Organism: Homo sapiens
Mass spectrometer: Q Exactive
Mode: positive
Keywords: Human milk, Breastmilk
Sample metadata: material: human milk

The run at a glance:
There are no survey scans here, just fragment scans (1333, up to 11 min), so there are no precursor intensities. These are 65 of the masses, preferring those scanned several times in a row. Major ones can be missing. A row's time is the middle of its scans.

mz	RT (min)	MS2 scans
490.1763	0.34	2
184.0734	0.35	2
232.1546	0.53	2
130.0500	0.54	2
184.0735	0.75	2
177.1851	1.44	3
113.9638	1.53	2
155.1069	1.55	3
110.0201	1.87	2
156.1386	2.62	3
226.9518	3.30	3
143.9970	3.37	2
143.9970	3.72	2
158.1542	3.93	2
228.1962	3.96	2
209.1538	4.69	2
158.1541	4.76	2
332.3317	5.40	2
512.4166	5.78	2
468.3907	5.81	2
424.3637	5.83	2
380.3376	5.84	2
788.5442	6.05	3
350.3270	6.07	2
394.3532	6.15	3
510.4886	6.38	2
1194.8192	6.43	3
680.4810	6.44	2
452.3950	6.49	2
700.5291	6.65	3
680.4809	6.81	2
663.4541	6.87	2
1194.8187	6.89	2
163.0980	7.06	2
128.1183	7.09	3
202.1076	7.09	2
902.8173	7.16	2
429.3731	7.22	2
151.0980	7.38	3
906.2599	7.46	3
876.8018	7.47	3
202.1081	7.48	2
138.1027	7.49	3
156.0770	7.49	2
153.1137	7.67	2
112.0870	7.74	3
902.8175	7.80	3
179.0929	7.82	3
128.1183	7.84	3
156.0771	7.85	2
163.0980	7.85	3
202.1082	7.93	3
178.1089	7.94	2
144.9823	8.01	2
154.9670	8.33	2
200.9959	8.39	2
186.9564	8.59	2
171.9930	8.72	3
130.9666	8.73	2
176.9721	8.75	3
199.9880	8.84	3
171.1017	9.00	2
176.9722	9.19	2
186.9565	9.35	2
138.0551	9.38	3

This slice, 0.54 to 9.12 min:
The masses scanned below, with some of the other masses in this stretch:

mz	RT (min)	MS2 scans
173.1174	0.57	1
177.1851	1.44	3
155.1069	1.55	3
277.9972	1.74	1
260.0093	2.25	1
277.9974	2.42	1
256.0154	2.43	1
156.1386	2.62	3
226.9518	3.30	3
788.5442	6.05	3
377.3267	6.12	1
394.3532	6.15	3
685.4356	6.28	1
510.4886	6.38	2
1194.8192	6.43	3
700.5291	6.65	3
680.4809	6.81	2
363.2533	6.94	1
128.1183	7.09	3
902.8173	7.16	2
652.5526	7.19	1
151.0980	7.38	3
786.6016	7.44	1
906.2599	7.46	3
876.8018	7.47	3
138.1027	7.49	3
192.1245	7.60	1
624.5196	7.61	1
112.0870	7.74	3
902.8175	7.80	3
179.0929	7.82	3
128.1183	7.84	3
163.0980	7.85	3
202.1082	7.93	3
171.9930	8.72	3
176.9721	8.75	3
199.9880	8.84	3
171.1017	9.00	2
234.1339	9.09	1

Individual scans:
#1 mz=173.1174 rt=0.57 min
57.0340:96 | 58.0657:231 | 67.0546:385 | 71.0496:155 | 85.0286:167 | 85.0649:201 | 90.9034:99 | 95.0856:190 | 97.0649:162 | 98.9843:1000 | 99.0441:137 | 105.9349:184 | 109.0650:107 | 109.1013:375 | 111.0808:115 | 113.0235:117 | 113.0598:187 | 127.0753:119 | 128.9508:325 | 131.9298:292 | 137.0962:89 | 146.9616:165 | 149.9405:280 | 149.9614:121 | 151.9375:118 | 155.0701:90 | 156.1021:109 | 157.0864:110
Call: Tentative composition C9H17O3+. Much of the strong signal is not assigned to this ion.

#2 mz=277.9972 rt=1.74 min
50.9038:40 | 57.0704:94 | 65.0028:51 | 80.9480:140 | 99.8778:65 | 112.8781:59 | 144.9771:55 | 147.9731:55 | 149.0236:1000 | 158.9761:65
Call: Likely formula C9H7Cl2N5 ([M+Na]+, ion C9H7Cl2N5Na+). Another ion of the same compound would help confirm this. Estimated probability 0.90.

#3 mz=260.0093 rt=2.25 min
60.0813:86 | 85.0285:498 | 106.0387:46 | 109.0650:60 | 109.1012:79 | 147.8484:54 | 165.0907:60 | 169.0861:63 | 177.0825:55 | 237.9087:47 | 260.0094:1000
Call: Unknown.

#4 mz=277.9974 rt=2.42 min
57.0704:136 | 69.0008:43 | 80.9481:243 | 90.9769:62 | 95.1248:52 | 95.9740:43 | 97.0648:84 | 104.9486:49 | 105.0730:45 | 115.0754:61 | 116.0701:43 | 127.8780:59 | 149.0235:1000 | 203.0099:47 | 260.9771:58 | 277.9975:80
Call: [M+Na]+ of C9H7Cl2N5, probably lamotrigine, Nc1nnc(-c2cccc(Cl)c2Cl)c(N)n1. Estimated probability 0.84. Likely class: Benzene and substituted derivatives. Another ion of the same compound would help confirm this.
Peak formulas, by exact mass:
203.0099 C7H5ClN4Na+ loss of C2H2ClN
277.9975 C9H7Cl2N5Na+ precursor

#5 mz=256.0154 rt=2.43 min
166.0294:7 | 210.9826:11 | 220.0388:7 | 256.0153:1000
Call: Comes out with scan 4, and the two masses fit one molecule, C9H7Cl2N5, as [M+Na]+ there and [M+H]+ here. [M+H]+ of C9H7Cl2N5, probably lamotrigine, Nc1nnc(-c2cccc(Cl)c2Cl)c(N)n1. Estimated probability 0.83. Likely class: Benzene and substituted derivatives.
Peak formulas, by exact mass:
166.0294 C8H7ClN2+•
220.0388 C9H7ClN5+ loss of HCl
256.0153 C9H8Cl2N5+ precursor
Chance of each structure for C9H7Cl2N5 [M+H]+:
0.83 lamotrigine, Nc1nnc(-c2cccc(Cl)c2Cl)c(N)n1
0.08 6-(2,4-dichlorophenyl)-1,2,4-triazine-3,5-diamine, Nc1nnc(-c2ccc(Cl)cc2Cl)c(N)n1
0.05 6-(2,6-dichlorophenyl)-1,2,4-triazine-3,5-diamine, Nc1nnc(-c2c(Cl)cccc2Cl)c(N)n1
0.04 other

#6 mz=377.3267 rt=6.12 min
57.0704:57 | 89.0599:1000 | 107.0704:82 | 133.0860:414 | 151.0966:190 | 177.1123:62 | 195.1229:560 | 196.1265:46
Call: Tentatively 2-[2-[2-(2-tridecoxyethoxy)ethoxy]ethoxy]ethanol, CCCCCCCCCCCCCOCCOCCOCCOCCO or a related isomer (C21H44O5, [M+H]+). Estimated probability 0.59.
Peak formulas, by exact mass:
57.0704 C4H9+
107.0704 C4H11O3+
151.0966 C6H15O4+
195.1229 C8H19O5+ loss of C13H26

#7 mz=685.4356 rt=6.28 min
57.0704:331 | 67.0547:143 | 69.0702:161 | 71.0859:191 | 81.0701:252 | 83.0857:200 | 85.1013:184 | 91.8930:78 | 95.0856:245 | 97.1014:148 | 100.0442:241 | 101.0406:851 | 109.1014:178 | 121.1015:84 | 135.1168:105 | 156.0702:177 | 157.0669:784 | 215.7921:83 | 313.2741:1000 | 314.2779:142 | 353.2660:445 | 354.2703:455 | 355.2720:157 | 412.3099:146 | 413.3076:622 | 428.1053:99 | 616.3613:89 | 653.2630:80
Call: Tentative composition C42H63NaO4P+. Another ion of the same compound would help confirm this.

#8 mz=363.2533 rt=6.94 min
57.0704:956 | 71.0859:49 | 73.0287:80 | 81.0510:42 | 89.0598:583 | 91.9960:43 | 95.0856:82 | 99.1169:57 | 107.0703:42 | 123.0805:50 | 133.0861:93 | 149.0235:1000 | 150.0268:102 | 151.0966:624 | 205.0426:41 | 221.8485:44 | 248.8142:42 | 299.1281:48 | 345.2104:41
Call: Likely formula C22H34O4 ([M+H]+, ion C22H35O4+). Estimated probability 0.95. Likely class: Benzene and substituted derivatives.
Peak formulas, by exact mass:
57.0704 C4H9+
71.0859 C5H11+
73.0287 C3H5O2+
95.0856 C7H11+
99.1169 C7H15+
107.0703 C4H11O3+
123.0805 C8H11O+
149.0235 C8H5O3+
151.0966 C6H15O4+
Chance of each structure for C22H34O4 [M+H]+:
0.25 Diisoheptyl phthalate, CC(C)CCCCOC(=O)c1ccccc1C(=O)OCCCCC(C)C
0.10 Diheptyl phthalate, CCCCCCCOC(=O)c1ccccc1C(=O)OCCCCCCC
0.03 bis(2-ethylpentyl) benzene-1,2-dicarboxylate, CCCC(CC)COC(=O)c1ccccc1C(=O)OCC(CC)CCC
0.03 bis(2,4-dimethylpentan-3-yl) benzene-1,2-dicarboxylate, CC(C)C(OC(=O)c1ccccc1C(=O)OC(C(C)C)C(C)C)C(C)C
0.03 bis(3-ethylpentan-3-yl) benzene-1,2-dicarboxylate, CCC(CC)(CC)OC(=O)c1ccccc1C(=O)OC(CC)(CC)CC
0.56 other

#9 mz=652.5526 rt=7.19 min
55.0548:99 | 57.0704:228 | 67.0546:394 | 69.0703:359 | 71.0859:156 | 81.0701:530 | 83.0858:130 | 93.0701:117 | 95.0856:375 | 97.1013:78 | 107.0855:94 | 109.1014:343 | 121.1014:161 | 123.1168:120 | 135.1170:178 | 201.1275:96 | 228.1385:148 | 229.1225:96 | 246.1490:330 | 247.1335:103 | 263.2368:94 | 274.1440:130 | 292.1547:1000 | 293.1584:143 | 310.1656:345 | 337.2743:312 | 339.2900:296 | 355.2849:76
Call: The ion is C39H74NO6+. Estimated probability 0.92. Likely class: Glycerolipids.
Peak formulas, by exact mass:
55.0548 C4H7+
57.0704 C4H9+
67.0546 C5H7+
69.0703 C5H9+
71.0859 C5H11+
81.0701 C6H9+
83.0858 C6H11+
93.0701 C7H9+
95.0856 C7H11+
97.1013 C7H13+
107.0855 C8H11+
109.1014 C8H13+
121.1014 C9H13+
123.1168 C9H15+
135.1170 C10H15+
201.1275 C14H17O+
228.1385 C15H18NO+
229.1225 C15H17O2+
246.1490 C15H20NO2+
247.1335 C15H19O3+
263.2368 C18H31O+
274.1440 C16H20NO3+
292.1547 C16H22NO4+
310.1656 C16H24NO5+
337.2743 C21H37O3+
339.2900 C21H39O3+
355.2849 C21H39O4+

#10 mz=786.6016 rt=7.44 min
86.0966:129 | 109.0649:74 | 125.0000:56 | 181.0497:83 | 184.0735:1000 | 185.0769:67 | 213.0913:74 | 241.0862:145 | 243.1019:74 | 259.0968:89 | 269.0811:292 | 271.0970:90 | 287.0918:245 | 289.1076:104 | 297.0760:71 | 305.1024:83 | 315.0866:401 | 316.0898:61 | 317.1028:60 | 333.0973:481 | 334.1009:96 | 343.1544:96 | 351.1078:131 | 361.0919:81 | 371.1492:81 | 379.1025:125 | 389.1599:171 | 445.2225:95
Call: PC 36:2, C44H84NO8P, [M+H]+; phosphatidylcholine by its class-specific fragments.
Peak formulas, by exact mass:
86.0966 C5H12N+
109.0649 C7H9O+
125.0000 C2H6O4P+
181.0497 C9H9O4+
184.0735 C5H15NO4P+
213.0913 C14H13O2+
241.0862 C15H13O3+
243.1019 C15H15O3+
259.0968 C15H15O4+
269.0811 C16H13O4+
271.0970 C16H15O4+
287.0918 C16H15O5+
289.1076 C16H17O5+
343.1544 C20H23O5+

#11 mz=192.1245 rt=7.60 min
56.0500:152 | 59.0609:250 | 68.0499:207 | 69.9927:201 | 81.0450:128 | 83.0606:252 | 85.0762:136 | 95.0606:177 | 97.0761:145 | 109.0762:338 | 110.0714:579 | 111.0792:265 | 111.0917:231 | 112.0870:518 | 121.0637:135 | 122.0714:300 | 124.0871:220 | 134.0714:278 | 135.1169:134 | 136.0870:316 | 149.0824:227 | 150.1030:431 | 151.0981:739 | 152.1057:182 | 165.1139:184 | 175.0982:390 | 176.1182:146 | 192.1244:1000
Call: The ion is C9H14N5+. Estimated probability 1.00.
Peak formulas, by exact mass:
56.0500 C3H6N+ loss of C6H8N4
59.0609 C2H7N2+ loss of C7H7N3
68.0499 C4H6N+ loss of C5H8N4
81.0450 C4H5N2+ loss of C5H9N3
83.0606 C4H7N2+ loss of C5H7N3
85.0762 C4H9N2+ loss of C5H5N3
95.0606 C5H7N2+ loss of C4H7N3
97.0761 C5H9N2+ loss of C4H5N3
109.0762 C6H9N2+ loss of C3H5N3
110.0714 C5H8N3+ loss of C4H6N2
111.0917 C6H11N2+ loss of C3H3N3
112.0870 C5H10N3+ loss of C4H4N2
121.0637 C6H7N3+•
122.0714 C6H8N3+ loss of C3H6N2
124.0871 C6H10N3+ loss of C3H4N2
134.0714 C7H8N3+ loss of C2H6N2
136.0870 C7H10N3+ loss of C2H4N2
149.0824 C7H9N4+ loss of C2H5N
150.1030 C8H12N3+ loss of CH2N2
151.0981 C7H11N4+ loss of C2H3N
152.1057 C7H12N4+•
165.1139 C8H13N4+ loss of HCN
175.0982 C9H11N4+ loss of NH3
192.1244 C9H14N5+ precursor

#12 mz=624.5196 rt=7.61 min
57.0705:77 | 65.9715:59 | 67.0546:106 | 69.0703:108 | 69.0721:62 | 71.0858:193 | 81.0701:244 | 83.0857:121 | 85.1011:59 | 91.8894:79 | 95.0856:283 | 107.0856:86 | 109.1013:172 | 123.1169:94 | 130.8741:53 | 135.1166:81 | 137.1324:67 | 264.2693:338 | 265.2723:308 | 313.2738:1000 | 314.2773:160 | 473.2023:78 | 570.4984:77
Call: The ion is C37H70NO6+. Estimated probability 0.95.
Peak formulas, by exact mass:
57.0705 C4H9+
67.0546 C5H7+
69.0703 C5H9+
71.0858 C5H11+
81.0701 C6H9+
83.0857 C6H11+
85.1011 C6H13+
95.0856 C7H11+
107.0856 C8H11+
109.1013 C8H13+
123.1169 C9H15+
135.1166 C10H15+
137.1324 C10H17+
264.2693 C18H34N+
313.2738 C19H37O3+

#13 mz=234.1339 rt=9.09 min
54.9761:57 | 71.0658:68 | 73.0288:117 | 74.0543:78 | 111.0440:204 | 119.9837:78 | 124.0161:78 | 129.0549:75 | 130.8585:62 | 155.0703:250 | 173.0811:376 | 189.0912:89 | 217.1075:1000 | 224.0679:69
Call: Likely Lactone G (AA-DEG), O=C1CCCCC(=O)OCCOCCO1 or a close isomer (C10H16O5, [M+NH4]+). Estimated probability 0.79.
Peak formulas, by exact mass:
73.0288 C3H5O2+ loss of C7H15NO3
111.0440 C6H7O2+
129.0549 C6H9O3+ loss of C4H11NO2
155.0703 C8H11O3+
173.0811 C8H13O4+ loss of C2H7NO
217.1075 C10H17O5+ loss of NH3
Chance of each structure for C10H16O5 [M+NH4]+:
0.41 Lactone G (AA-DEG), O=C1CCCCC(=O)OCCOCCO1
0.59 other

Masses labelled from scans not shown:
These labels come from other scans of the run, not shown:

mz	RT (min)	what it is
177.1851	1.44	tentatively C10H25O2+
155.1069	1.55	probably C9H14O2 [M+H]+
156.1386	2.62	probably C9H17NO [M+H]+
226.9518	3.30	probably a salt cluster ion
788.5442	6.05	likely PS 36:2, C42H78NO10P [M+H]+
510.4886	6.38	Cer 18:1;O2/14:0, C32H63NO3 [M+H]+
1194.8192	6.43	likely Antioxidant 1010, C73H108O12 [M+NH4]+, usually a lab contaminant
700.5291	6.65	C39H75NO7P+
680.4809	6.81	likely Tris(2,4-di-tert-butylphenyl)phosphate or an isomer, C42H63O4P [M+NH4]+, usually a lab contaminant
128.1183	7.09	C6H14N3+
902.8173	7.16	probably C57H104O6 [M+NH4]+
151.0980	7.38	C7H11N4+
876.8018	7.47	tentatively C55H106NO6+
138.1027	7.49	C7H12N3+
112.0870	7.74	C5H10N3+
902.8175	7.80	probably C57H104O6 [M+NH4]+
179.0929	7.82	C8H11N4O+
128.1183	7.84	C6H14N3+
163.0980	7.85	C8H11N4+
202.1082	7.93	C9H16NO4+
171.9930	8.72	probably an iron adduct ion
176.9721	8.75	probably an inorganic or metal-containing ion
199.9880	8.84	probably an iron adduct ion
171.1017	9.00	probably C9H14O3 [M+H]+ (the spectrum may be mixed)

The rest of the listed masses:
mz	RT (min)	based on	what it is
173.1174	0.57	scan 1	tentatively C9H17O3+ (the spectrum may be mixed)
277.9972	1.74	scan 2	probably C9H7Cl2N5 [M+Na]+
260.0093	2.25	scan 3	unassigned
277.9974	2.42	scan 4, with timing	probably [M+Na]+ of the molecule that gives 256.0154 (likely lamotrigine)
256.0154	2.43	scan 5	likely lamotrigine, C9H7Cl2N5 [M+H]+
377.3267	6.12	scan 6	tentatively 2-[2-[2-(2-tridecoxyethoxy)ethoxy]ethoxy]ethanol or an isomer, C21H44O5 [M+H]+, usually a lab contaminant
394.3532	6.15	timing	probably [M+NH4]+ of the molecule that gives 377.3267 (C21H44O5), usually a lab contaminant
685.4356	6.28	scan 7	tentatively C42H63NaO4P+
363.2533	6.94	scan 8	probably C22H34O4 [M+H]+
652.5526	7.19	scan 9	C39H74NO6+
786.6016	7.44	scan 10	PC 36:2, C44H84NO8P [M+H]+
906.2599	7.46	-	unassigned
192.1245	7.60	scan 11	C9H14N5+
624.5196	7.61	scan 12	C37H70NO6+
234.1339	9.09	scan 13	likely Lactone G (AA-DEG) or an isomer, C10H16O5 [M+NH4]+, usually a lab contaminant

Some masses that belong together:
- At 2.43 min, 2 masses probably come from one molecule, likely lamotrigine (C9H7Cl2N5): 256.0154 [M+H]+ and 277.9974 [M+Na]+.
- At 6.12 min, 2 masses probably come from one molecule, tentatively 2-[2-[2-(2-tridecoxyethoxy)ethoxy]ethoxy]ethanol or an isomer (C21H44O5), usually a lab contaminant: 377.3267 [M+H]+ and 394.3532 [M+NH4]+.